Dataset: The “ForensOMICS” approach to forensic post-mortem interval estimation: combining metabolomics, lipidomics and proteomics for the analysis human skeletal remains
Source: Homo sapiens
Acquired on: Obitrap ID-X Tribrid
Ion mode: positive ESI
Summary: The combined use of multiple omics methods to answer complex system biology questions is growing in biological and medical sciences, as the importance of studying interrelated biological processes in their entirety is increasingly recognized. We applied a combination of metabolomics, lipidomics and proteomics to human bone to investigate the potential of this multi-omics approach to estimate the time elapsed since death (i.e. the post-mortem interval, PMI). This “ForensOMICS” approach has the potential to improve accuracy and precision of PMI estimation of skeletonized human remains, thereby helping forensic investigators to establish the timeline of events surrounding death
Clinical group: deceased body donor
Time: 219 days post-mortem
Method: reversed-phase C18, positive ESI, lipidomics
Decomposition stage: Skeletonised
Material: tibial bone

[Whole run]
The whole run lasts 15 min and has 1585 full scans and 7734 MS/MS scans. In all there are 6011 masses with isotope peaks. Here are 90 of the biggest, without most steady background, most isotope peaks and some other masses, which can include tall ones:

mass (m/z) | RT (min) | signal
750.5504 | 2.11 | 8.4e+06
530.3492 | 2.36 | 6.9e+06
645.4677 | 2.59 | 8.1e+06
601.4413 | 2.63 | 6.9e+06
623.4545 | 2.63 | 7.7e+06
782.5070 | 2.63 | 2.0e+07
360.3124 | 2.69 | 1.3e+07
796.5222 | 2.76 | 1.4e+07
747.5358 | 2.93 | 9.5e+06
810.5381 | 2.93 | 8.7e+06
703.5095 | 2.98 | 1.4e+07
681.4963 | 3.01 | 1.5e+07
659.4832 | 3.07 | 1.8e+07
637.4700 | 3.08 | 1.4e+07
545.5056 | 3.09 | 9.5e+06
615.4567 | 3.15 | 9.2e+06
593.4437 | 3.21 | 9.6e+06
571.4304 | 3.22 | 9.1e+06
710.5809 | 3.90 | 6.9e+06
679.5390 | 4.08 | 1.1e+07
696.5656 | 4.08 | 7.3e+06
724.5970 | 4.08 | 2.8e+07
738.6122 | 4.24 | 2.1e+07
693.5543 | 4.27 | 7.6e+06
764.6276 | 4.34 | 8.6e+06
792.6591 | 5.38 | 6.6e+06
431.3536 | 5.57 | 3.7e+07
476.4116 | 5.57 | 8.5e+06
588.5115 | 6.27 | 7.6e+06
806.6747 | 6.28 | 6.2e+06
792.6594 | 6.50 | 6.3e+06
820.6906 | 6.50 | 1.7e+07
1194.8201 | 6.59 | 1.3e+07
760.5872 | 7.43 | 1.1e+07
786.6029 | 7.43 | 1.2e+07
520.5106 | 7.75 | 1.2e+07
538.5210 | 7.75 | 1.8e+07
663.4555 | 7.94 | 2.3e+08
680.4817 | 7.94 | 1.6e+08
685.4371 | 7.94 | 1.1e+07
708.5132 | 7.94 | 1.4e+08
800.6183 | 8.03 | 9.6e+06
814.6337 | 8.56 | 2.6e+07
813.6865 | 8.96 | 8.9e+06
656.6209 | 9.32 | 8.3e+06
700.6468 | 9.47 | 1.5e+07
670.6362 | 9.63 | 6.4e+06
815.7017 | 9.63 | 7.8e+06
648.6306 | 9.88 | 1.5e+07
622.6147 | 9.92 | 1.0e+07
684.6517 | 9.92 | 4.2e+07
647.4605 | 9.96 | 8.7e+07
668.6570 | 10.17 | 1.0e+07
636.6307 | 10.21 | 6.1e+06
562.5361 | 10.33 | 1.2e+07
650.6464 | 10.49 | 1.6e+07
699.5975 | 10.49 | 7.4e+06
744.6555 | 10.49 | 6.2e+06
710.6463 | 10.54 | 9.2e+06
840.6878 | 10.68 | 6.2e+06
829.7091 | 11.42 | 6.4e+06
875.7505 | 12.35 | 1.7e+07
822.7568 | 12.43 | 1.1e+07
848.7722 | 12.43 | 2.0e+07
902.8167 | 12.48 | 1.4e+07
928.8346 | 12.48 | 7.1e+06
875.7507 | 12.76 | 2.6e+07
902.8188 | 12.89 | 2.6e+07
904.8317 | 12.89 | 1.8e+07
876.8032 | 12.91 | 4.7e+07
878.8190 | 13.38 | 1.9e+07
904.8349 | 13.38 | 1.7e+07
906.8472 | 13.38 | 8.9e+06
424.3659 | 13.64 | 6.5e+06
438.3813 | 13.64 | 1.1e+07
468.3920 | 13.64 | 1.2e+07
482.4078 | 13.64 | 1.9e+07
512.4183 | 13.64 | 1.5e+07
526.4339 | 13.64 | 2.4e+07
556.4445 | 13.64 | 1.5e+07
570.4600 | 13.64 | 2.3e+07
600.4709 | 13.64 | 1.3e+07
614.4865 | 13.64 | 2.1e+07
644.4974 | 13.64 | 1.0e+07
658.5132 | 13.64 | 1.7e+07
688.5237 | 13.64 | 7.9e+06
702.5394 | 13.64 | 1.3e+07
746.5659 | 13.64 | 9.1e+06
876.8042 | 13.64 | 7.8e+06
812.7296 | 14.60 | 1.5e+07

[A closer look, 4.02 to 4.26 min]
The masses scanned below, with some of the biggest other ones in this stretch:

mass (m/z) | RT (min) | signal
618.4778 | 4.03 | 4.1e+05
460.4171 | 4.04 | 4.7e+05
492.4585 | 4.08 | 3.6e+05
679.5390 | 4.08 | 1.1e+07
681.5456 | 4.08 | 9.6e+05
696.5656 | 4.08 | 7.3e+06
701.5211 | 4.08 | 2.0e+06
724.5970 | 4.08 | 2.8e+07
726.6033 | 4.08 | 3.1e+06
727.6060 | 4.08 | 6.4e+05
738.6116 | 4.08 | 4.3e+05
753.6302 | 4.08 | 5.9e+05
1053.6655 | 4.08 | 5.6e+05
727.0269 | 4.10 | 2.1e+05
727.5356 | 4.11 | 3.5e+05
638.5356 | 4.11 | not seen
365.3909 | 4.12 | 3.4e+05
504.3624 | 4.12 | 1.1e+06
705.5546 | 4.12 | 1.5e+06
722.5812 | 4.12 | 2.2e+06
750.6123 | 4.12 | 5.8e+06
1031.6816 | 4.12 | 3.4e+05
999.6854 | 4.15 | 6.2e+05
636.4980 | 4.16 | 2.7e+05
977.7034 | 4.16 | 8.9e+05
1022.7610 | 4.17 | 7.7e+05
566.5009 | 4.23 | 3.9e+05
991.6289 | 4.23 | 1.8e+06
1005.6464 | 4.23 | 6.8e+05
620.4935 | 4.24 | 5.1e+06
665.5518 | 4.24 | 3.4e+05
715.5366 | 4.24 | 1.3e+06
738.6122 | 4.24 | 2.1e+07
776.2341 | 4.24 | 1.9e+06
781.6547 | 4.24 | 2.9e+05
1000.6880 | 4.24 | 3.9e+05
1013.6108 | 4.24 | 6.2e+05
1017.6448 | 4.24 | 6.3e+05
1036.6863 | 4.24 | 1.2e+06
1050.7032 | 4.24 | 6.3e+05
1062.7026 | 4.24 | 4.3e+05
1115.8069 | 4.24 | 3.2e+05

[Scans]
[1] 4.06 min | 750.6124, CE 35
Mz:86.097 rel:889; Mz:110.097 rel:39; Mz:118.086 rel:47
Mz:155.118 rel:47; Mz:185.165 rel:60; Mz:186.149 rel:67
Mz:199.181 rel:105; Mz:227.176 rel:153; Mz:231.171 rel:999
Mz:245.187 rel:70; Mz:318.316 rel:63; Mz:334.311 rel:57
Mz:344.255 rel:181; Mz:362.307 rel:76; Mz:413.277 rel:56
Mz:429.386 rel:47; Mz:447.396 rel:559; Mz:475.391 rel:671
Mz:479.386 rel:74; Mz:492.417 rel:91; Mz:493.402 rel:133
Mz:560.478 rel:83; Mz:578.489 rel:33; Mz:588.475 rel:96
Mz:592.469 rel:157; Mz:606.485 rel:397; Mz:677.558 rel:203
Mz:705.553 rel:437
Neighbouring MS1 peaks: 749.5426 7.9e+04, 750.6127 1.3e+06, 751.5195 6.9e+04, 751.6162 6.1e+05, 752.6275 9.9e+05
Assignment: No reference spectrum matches. No confident formula. Precursor loses C2H7N to 705.553. Small ions: 86.097 C5H12N+. Often a marker: 86.097 (leucine or isoleucine immonium); isomers are possible.

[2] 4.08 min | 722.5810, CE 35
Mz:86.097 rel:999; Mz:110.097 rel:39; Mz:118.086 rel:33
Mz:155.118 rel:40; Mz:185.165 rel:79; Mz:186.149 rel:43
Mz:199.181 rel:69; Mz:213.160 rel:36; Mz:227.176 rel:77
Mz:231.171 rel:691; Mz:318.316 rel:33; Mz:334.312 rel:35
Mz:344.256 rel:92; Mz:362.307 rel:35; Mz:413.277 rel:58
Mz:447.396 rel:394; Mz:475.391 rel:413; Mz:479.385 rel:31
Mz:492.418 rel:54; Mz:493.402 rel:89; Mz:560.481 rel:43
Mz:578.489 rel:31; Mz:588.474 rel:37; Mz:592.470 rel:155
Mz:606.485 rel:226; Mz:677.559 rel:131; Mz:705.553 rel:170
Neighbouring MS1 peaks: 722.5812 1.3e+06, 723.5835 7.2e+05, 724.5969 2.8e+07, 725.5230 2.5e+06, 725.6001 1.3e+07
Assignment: Ion C40H76N5O6+, likely [M+NH4]+ of C40H72N4O6; structure open.
Assigned peaks:
705.553 = C40H73N4O6+ (NH3 lost)
677.559 = C39H73N4O5+ (CH3NO lost)
606.485 = C35H64N3O5+
592.470 = C34H62N3O5+
493.402 = C29H53N2O4+
475.391 = C29H51N2O3+
447.396 = C28H51N2O2+
231.171 = C11H23N2O3+
227.176 = C12H23N2O2+
199.181 = C11H23N2O+
186.149 = C10H20NO2+
185.165 = C10H21N2O+
155.118 = C8H15N2O+
86.097 = C5H12N+

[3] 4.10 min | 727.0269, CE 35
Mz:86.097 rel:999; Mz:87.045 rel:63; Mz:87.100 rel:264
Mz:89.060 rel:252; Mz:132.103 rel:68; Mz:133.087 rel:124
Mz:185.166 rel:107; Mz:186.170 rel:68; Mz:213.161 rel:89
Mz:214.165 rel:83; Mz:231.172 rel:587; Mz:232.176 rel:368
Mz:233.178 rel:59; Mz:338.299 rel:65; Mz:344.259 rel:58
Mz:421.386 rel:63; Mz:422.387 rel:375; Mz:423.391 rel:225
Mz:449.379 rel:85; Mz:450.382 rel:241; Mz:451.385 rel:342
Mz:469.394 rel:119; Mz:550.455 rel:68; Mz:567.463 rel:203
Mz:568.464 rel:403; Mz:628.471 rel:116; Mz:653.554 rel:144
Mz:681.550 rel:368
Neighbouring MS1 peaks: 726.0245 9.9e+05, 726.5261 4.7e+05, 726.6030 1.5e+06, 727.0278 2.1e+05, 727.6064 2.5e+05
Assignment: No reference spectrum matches. No confident formula. Small ions: 89.060 C4H9O2+, 87.045 C4H7O2+, 86.097 C5H12N+. Often a marker: 89.060 (polyethylene glycol unit), 86.097 (leucine or isoleucine immonium); isomers are possible. The spectrum may be mixed.

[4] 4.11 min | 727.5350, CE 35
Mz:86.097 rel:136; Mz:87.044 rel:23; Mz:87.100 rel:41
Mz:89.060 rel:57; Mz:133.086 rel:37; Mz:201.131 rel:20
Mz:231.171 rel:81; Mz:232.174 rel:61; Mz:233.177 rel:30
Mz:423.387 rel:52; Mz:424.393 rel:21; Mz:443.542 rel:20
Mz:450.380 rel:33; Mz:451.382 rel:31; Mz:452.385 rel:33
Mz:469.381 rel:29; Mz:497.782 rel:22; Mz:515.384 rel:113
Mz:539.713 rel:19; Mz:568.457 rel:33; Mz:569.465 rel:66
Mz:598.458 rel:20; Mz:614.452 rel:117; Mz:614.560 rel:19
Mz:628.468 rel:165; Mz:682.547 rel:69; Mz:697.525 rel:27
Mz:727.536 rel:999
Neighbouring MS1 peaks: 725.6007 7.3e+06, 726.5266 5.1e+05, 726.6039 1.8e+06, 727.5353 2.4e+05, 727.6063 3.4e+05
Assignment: Elutes with scan 2, and together they fit one molecule, C40H72N4O6, as [M+NH4]+ there and [M+Na]+ here. The ion is then C40H72N4NaO6+.
Assigned peaks:
727.536 = C40H72N4NaO6+ precursor
697.525 = C39H70N4NaO5+ (CH2O lost)
469.381 = C30H49N2O2+
451.382 = C31H49NO+•
450.380 = C24H52NO6+
423.387 = C30H49N+•
87.044 = C4H7O2+
86.097 = C5H12N+

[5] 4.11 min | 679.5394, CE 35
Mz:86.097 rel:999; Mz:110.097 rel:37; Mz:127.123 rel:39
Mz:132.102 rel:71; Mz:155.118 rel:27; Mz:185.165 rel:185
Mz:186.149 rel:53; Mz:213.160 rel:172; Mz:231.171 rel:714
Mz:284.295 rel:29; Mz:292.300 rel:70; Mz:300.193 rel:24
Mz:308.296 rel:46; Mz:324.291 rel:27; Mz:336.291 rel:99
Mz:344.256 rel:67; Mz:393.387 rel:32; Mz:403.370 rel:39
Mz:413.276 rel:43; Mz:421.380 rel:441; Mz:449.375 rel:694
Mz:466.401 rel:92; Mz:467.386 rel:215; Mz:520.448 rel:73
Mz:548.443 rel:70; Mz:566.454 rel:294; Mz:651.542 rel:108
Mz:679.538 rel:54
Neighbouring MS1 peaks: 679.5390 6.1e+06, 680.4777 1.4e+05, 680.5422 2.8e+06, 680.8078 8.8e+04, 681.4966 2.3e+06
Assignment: Ion formula probably C38H71N4O6+.
Assigned peaks:
679.538 = C38H71N4O6+ precursor
651.542 = C37H71N4O5+ (CO lost)
566.454 = C32H60N3O5+
548.443 = C32H58N3O4+
520.448 = C31H58N3O3+
467.386 = C27H51N2O4+
466.401 = C27H52N3O3+
449.375 = C27H49N2O3+
421.380 = C26H49N2O2+
413.276 = C20H37N4O5+
336.291 = C21H38NO2+
308.296 = C20H38NO+
292.300 = C20H38N+
231.171 = C11H23N2O3+
213.160 = C11H21N2O2+
186.149 = C10H20NO2+
185.165 = C10H21N2O+
132.102 = C6H14NO2+
86.097 = C5H12N+

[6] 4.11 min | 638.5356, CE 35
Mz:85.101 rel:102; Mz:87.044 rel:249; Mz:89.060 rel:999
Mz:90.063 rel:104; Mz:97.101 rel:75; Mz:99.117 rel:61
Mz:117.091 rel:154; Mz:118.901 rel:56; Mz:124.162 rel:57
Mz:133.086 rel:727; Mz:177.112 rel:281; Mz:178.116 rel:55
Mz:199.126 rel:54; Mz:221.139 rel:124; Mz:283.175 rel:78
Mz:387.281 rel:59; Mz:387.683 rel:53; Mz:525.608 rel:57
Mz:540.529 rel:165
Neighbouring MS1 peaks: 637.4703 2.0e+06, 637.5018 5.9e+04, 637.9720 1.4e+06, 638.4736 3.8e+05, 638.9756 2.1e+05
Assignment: Ion formula probably C38H72NO6+.
Assigned peaks:
117.091 = C6H13O2+
99.117 = C7H15+
97.101 = C7H13+
87.044 = C4H7O2+
85.101 = C6H13+

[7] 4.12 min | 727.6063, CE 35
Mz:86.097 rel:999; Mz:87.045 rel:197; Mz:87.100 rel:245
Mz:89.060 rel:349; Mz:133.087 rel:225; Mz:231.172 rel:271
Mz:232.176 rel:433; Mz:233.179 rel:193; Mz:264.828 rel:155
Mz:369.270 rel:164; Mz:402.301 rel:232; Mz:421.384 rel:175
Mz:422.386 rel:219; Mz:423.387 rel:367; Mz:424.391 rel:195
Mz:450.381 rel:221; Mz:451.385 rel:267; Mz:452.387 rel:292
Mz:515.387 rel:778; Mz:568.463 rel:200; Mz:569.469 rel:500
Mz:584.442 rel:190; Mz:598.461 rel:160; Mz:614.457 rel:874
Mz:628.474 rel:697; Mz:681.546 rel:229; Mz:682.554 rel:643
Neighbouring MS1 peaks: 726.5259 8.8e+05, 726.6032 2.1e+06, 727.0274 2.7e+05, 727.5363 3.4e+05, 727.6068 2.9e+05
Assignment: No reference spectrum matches. No confident formula. Small ions: 89.060 C4H9O2+, 87.045 C4H7O2+. Often a marker: 89.060 (polyethylene glycol unit); isomers are possible. The spectrum may be mixed.

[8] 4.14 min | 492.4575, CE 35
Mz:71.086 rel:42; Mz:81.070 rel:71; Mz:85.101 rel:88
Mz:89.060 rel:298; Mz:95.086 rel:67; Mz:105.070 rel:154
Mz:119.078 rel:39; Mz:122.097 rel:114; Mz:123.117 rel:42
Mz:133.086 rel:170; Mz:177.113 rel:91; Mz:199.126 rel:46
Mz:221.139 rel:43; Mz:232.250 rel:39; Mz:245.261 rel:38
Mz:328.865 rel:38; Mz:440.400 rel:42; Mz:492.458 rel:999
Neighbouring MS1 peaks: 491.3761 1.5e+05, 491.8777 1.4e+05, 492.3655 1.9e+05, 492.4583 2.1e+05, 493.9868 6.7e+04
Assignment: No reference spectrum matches. No confident formula. Small ions: 123.117 C9H15+, 122.097 C8H12N+, 105.070 C8H9+, 95.086 C7H11+, 89.060 C4H9O2+, 85.101 C6H13+, 81.070 C6H9+, 71.086 C5H11+. Often a marker: 89.060 (polyethylene glycol unit); isomers are possible. The spectrum may be mixed.

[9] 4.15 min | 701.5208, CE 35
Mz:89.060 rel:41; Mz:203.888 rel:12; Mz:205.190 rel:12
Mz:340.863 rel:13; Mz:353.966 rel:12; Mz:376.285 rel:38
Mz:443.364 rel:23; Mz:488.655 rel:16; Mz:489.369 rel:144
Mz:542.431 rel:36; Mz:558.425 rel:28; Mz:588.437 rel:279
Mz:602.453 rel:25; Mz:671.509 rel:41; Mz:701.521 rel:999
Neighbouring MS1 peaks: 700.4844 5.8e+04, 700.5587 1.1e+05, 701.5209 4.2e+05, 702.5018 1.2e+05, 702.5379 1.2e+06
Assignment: Appears at about the same time as scan 5, and together they fit one molecule, C38H70N4O6, as [M+H]+ there and [M+Na]+ here. That would make the ion C38H70N4NaO6+.
Assigned peaks:
701.521 = C38H70N4NaO6+ precursor
671.509 = C37H68N4NaO5+ (CH2O lost)
558.425 = C31H57N3NaO4+
489.369 = C29H49N2O4+
443.364 = C28H47N2O2+
376.285 = C23H38NO3+

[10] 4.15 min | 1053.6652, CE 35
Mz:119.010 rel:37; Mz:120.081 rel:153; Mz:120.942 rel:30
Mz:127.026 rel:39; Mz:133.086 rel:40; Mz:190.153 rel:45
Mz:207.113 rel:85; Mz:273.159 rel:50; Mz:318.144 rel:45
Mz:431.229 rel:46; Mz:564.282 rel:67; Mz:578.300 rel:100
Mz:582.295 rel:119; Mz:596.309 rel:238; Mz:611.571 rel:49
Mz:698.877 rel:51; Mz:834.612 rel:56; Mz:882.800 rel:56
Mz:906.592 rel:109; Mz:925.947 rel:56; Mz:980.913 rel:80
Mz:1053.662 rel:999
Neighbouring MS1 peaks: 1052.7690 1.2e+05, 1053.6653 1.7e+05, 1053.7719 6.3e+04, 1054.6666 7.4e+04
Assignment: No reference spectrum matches. No confident formula. Small ions: 120.081 C8H10N+. Often a marker: 120.081 (phenylalanine immonium); isomers are possible.

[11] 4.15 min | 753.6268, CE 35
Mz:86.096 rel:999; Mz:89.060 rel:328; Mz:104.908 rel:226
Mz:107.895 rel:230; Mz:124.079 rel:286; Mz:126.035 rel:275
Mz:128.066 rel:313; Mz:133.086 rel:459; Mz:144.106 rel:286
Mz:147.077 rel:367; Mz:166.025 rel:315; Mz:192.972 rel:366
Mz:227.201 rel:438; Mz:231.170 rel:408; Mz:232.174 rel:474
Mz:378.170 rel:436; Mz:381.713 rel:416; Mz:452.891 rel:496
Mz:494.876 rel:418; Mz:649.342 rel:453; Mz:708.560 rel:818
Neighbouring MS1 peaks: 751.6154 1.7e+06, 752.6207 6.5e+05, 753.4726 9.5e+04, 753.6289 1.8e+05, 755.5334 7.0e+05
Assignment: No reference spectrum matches. No confident formula. Small ions: 166.025 C6H4N3O3+, 147.077 C5H11N2O3+, 89.060 C4H9O2+, 86.096 C5H12N+. Often a marker: 89.060 (polyethylene glycol unit), 86.096 (leucine or isoleucine immonium); isomers are possible.

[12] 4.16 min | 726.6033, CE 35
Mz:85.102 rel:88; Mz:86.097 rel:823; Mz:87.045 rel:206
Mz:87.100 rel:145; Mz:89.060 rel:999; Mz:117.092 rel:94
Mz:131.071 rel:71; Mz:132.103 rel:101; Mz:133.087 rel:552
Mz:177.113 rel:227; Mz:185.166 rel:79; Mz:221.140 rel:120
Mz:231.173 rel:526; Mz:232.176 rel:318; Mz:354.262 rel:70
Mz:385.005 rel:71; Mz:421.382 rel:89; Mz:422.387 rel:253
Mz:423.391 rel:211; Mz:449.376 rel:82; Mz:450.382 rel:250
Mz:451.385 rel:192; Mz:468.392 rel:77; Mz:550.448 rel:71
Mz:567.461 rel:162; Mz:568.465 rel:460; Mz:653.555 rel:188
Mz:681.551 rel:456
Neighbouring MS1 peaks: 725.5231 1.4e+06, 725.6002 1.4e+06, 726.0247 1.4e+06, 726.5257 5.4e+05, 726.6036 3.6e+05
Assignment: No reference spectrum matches. No confident formula. Small ions: 87.045 C4H7O2+, 85.102 C6H13+. The spectrum may be mixed.

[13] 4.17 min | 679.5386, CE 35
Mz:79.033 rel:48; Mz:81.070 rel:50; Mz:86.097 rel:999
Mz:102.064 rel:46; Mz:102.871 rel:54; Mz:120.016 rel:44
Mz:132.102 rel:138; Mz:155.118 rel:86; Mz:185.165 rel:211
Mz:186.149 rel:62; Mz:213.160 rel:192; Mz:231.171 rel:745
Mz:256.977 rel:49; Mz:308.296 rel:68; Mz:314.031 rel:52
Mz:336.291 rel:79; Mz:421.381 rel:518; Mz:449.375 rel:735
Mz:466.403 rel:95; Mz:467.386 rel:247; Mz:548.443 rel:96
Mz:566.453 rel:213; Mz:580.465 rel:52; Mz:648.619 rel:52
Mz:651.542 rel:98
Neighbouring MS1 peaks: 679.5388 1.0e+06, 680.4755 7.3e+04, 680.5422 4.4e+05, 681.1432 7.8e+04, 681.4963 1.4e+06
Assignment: Ion formula probably C38H71N4O6+.
Assigned peaks:
651.542 = C37H71N4O5+ (CO lost)
566.453 = C32H60N3O5+
548.443 = C32H58N3O4+
467.386 = C27H51N2O4+
449.375 = C27H49N2O3+
421.381 = C26H49N2O2+
308.296 = C20H38NO+
231.171 = C11H23N2O3+
213.160 = C11H21N2O2+
186.149 = C10H20NO2+
185.165 = C10H21N2O+
155.118 = C8H15N2O+
132.102 = C6H14NO2+
86.097 = C5H12N+
81.070 = C6H9+

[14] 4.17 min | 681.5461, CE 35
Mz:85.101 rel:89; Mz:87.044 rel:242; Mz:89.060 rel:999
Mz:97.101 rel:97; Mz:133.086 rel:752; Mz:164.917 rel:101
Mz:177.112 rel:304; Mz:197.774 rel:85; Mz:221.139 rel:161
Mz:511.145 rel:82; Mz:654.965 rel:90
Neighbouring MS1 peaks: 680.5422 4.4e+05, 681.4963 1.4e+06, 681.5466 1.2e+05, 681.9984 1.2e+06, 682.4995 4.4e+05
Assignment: Ion formula probably C38H71N4O6+. The selected precursor is its M+2 isotope peak. The spectrum may be mixed.

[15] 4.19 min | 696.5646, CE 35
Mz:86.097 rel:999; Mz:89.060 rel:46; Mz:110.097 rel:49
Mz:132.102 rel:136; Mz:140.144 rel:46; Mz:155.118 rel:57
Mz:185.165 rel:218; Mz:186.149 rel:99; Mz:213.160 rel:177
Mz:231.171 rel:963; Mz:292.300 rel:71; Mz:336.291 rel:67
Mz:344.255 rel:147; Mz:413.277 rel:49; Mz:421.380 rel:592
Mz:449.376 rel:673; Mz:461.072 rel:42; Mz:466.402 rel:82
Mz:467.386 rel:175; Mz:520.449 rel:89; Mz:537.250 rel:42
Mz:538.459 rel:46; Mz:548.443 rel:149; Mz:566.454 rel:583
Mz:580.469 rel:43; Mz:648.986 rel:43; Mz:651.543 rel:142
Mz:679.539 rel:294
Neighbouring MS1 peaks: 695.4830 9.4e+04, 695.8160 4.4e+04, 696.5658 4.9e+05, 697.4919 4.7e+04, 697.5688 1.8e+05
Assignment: Appears at about the same time as scan 5, and together they fit one molecule, C38H70N4O6, as [M+H]+ there and [M+NH4]+ here. So this ion is probably C38H74N5O6+.
Assigned peaks:
679.539 = C38H71N4O6+ (NH3 lost)
651.543 = C37H71N4O5+ (CH3NO lost)
580.469 = C33H62N3O5+
566.454 = C32H60N3O5+
548.443 = C32H58N3O4+
538.459 = C31H60N3O4+
467.386 = C27H51N2O4+
449.376 = C27H49N2O3+
421.380 = C26H49N2O2+
413.277 = C20H37N4O5+
344.255 = C17H34N3O4+
336.291 = C21H38NO2+
292.300 = C20H38N+
231.171 = C11H23N2O3+
213.160 = C11H21N2O2+
186.149 = C10H20NO2+
185.165 = C10H21N2O+
155.118 = C8H15N2O+
140.144 = C9H18N+
132.102 = C6H14NO2+
110.097 = C7H12N+
86.097 = C5H12N+

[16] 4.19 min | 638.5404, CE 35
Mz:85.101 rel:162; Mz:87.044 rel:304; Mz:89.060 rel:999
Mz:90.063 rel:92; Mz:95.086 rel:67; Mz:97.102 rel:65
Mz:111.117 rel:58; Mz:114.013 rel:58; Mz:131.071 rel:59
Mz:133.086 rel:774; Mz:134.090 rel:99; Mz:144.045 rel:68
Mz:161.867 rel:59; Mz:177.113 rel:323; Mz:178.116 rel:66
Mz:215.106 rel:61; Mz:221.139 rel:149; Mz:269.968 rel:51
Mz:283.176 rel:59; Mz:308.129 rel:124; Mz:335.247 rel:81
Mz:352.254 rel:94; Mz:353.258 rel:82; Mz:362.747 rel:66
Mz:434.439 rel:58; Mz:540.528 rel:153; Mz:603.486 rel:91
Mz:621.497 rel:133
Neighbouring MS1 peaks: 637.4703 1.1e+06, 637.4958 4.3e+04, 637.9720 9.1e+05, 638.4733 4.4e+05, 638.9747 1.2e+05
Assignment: Ion formula probably C38H72NO6+.
Assigned peaks:
215.106 = C14H15O2+
131.071 = C6H11O3+
111.117 = C8H15+
97.102 = C7H13+
95.086 = C7H11+
87.044 = C4H7O2+
85.101 = C6H13+

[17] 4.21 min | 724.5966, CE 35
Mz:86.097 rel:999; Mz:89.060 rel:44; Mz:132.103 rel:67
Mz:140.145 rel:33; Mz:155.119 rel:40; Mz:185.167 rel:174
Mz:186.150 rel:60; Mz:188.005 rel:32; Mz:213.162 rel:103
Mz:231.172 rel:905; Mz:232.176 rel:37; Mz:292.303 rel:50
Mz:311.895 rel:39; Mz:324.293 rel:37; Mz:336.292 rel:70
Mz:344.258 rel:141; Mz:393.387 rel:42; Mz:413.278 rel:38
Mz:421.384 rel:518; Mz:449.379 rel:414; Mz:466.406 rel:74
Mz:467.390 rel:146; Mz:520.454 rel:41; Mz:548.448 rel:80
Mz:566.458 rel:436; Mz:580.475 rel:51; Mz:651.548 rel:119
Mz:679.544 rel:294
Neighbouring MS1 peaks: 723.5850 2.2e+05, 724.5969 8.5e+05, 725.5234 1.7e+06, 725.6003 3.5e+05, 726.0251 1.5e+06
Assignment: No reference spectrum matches. No confident formula. Small ions: 132.103 C6H14NO2+, 86.097 C5H12N+. Often a marker: 86.097 (leucine or isoleucine immonium); isomers are possible.

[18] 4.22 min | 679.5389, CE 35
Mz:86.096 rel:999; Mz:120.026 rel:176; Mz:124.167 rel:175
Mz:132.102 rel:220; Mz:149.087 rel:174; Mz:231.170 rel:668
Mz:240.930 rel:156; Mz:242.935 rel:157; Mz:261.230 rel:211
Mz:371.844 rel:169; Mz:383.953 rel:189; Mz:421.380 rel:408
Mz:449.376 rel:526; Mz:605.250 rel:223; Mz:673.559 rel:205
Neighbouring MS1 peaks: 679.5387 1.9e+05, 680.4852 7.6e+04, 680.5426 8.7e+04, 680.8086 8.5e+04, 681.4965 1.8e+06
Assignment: Comes out with scan 15, and together they fit one molecule, C38H70N4O6, as [M+NH4]+ there and [M+H]+ here. So this ion is probably C38H71N4O6+.
Assigned peaks:
421.380 = C26H49N2O2+
261.230 = C12H29N4O2+
231.170 = C11H23N2O3+
132.102 = C6H14NO2+
86.096 = C5H12N+

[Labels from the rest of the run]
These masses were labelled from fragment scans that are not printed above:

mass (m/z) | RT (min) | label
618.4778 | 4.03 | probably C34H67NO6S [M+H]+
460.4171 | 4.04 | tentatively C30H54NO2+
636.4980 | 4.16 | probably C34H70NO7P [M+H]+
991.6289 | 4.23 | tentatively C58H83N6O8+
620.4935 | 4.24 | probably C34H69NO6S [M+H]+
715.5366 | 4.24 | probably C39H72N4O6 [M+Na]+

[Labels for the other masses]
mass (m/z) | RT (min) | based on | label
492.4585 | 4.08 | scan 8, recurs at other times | unlabelled (perhaps background, or a peak's tail)
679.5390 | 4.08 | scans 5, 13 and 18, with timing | probably [M+H]+ of the molecule that gives 696.5656 (C38H70N4O6)
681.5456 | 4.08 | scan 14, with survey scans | probably an isotope peak of 679.5390
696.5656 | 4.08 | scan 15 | probably C38H70N4O6 [M+NH4]+
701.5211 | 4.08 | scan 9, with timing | probably [M+Na]+ of the molecule that gives 696.5656 (C38H70N4O6)
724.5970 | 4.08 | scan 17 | unlabelled
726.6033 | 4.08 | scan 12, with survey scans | probably an isotope peak of 724.5970
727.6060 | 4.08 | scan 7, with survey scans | probably an isotope peak of 724.5970
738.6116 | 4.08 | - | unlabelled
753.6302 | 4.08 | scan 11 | unlabelled
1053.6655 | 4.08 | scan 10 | unlabelled
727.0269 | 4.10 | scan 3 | unlabelled
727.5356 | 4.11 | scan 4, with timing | probably [M+Na]+ of the molecule that gives 722.5812 (C40H72N4O6)
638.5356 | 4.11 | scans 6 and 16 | tentatively C38H72NO6+ (not in the survey scan, so doubtful)
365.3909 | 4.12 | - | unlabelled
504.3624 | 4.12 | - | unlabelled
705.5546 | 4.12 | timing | probably [M+H]+ of the molecule that gives 722.5812 (C40H72N4O6)
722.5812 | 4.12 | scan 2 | probably C40H72N4O6 [M+NH4]+
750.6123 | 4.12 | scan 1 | unlabelled
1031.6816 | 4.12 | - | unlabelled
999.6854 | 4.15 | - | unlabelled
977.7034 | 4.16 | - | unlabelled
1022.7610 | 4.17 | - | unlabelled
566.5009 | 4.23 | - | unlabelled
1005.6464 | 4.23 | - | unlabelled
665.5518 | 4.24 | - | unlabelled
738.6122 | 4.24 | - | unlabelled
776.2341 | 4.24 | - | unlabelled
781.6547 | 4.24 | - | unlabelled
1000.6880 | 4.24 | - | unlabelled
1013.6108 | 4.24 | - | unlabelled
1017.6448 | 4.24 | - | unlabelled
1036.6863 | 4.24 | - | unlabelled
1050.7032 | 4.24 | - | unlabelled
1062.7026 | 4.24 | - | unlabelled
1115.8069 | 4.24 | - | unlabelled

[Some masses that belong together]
- At 4.08 min, 3 masses probably come from one molecule, C38H70N4O6: 696.5656 [M+NH4]+, 679.5390 [M+H]+ and 701.5211 [M+Na]+.
- At 4.12 min, 3 masses probably come from one molecule, C40H72N4O6: 722.5812 [M+NH4]+, 705.5546 [M+H]+ and 727.5356 [M+Na]+.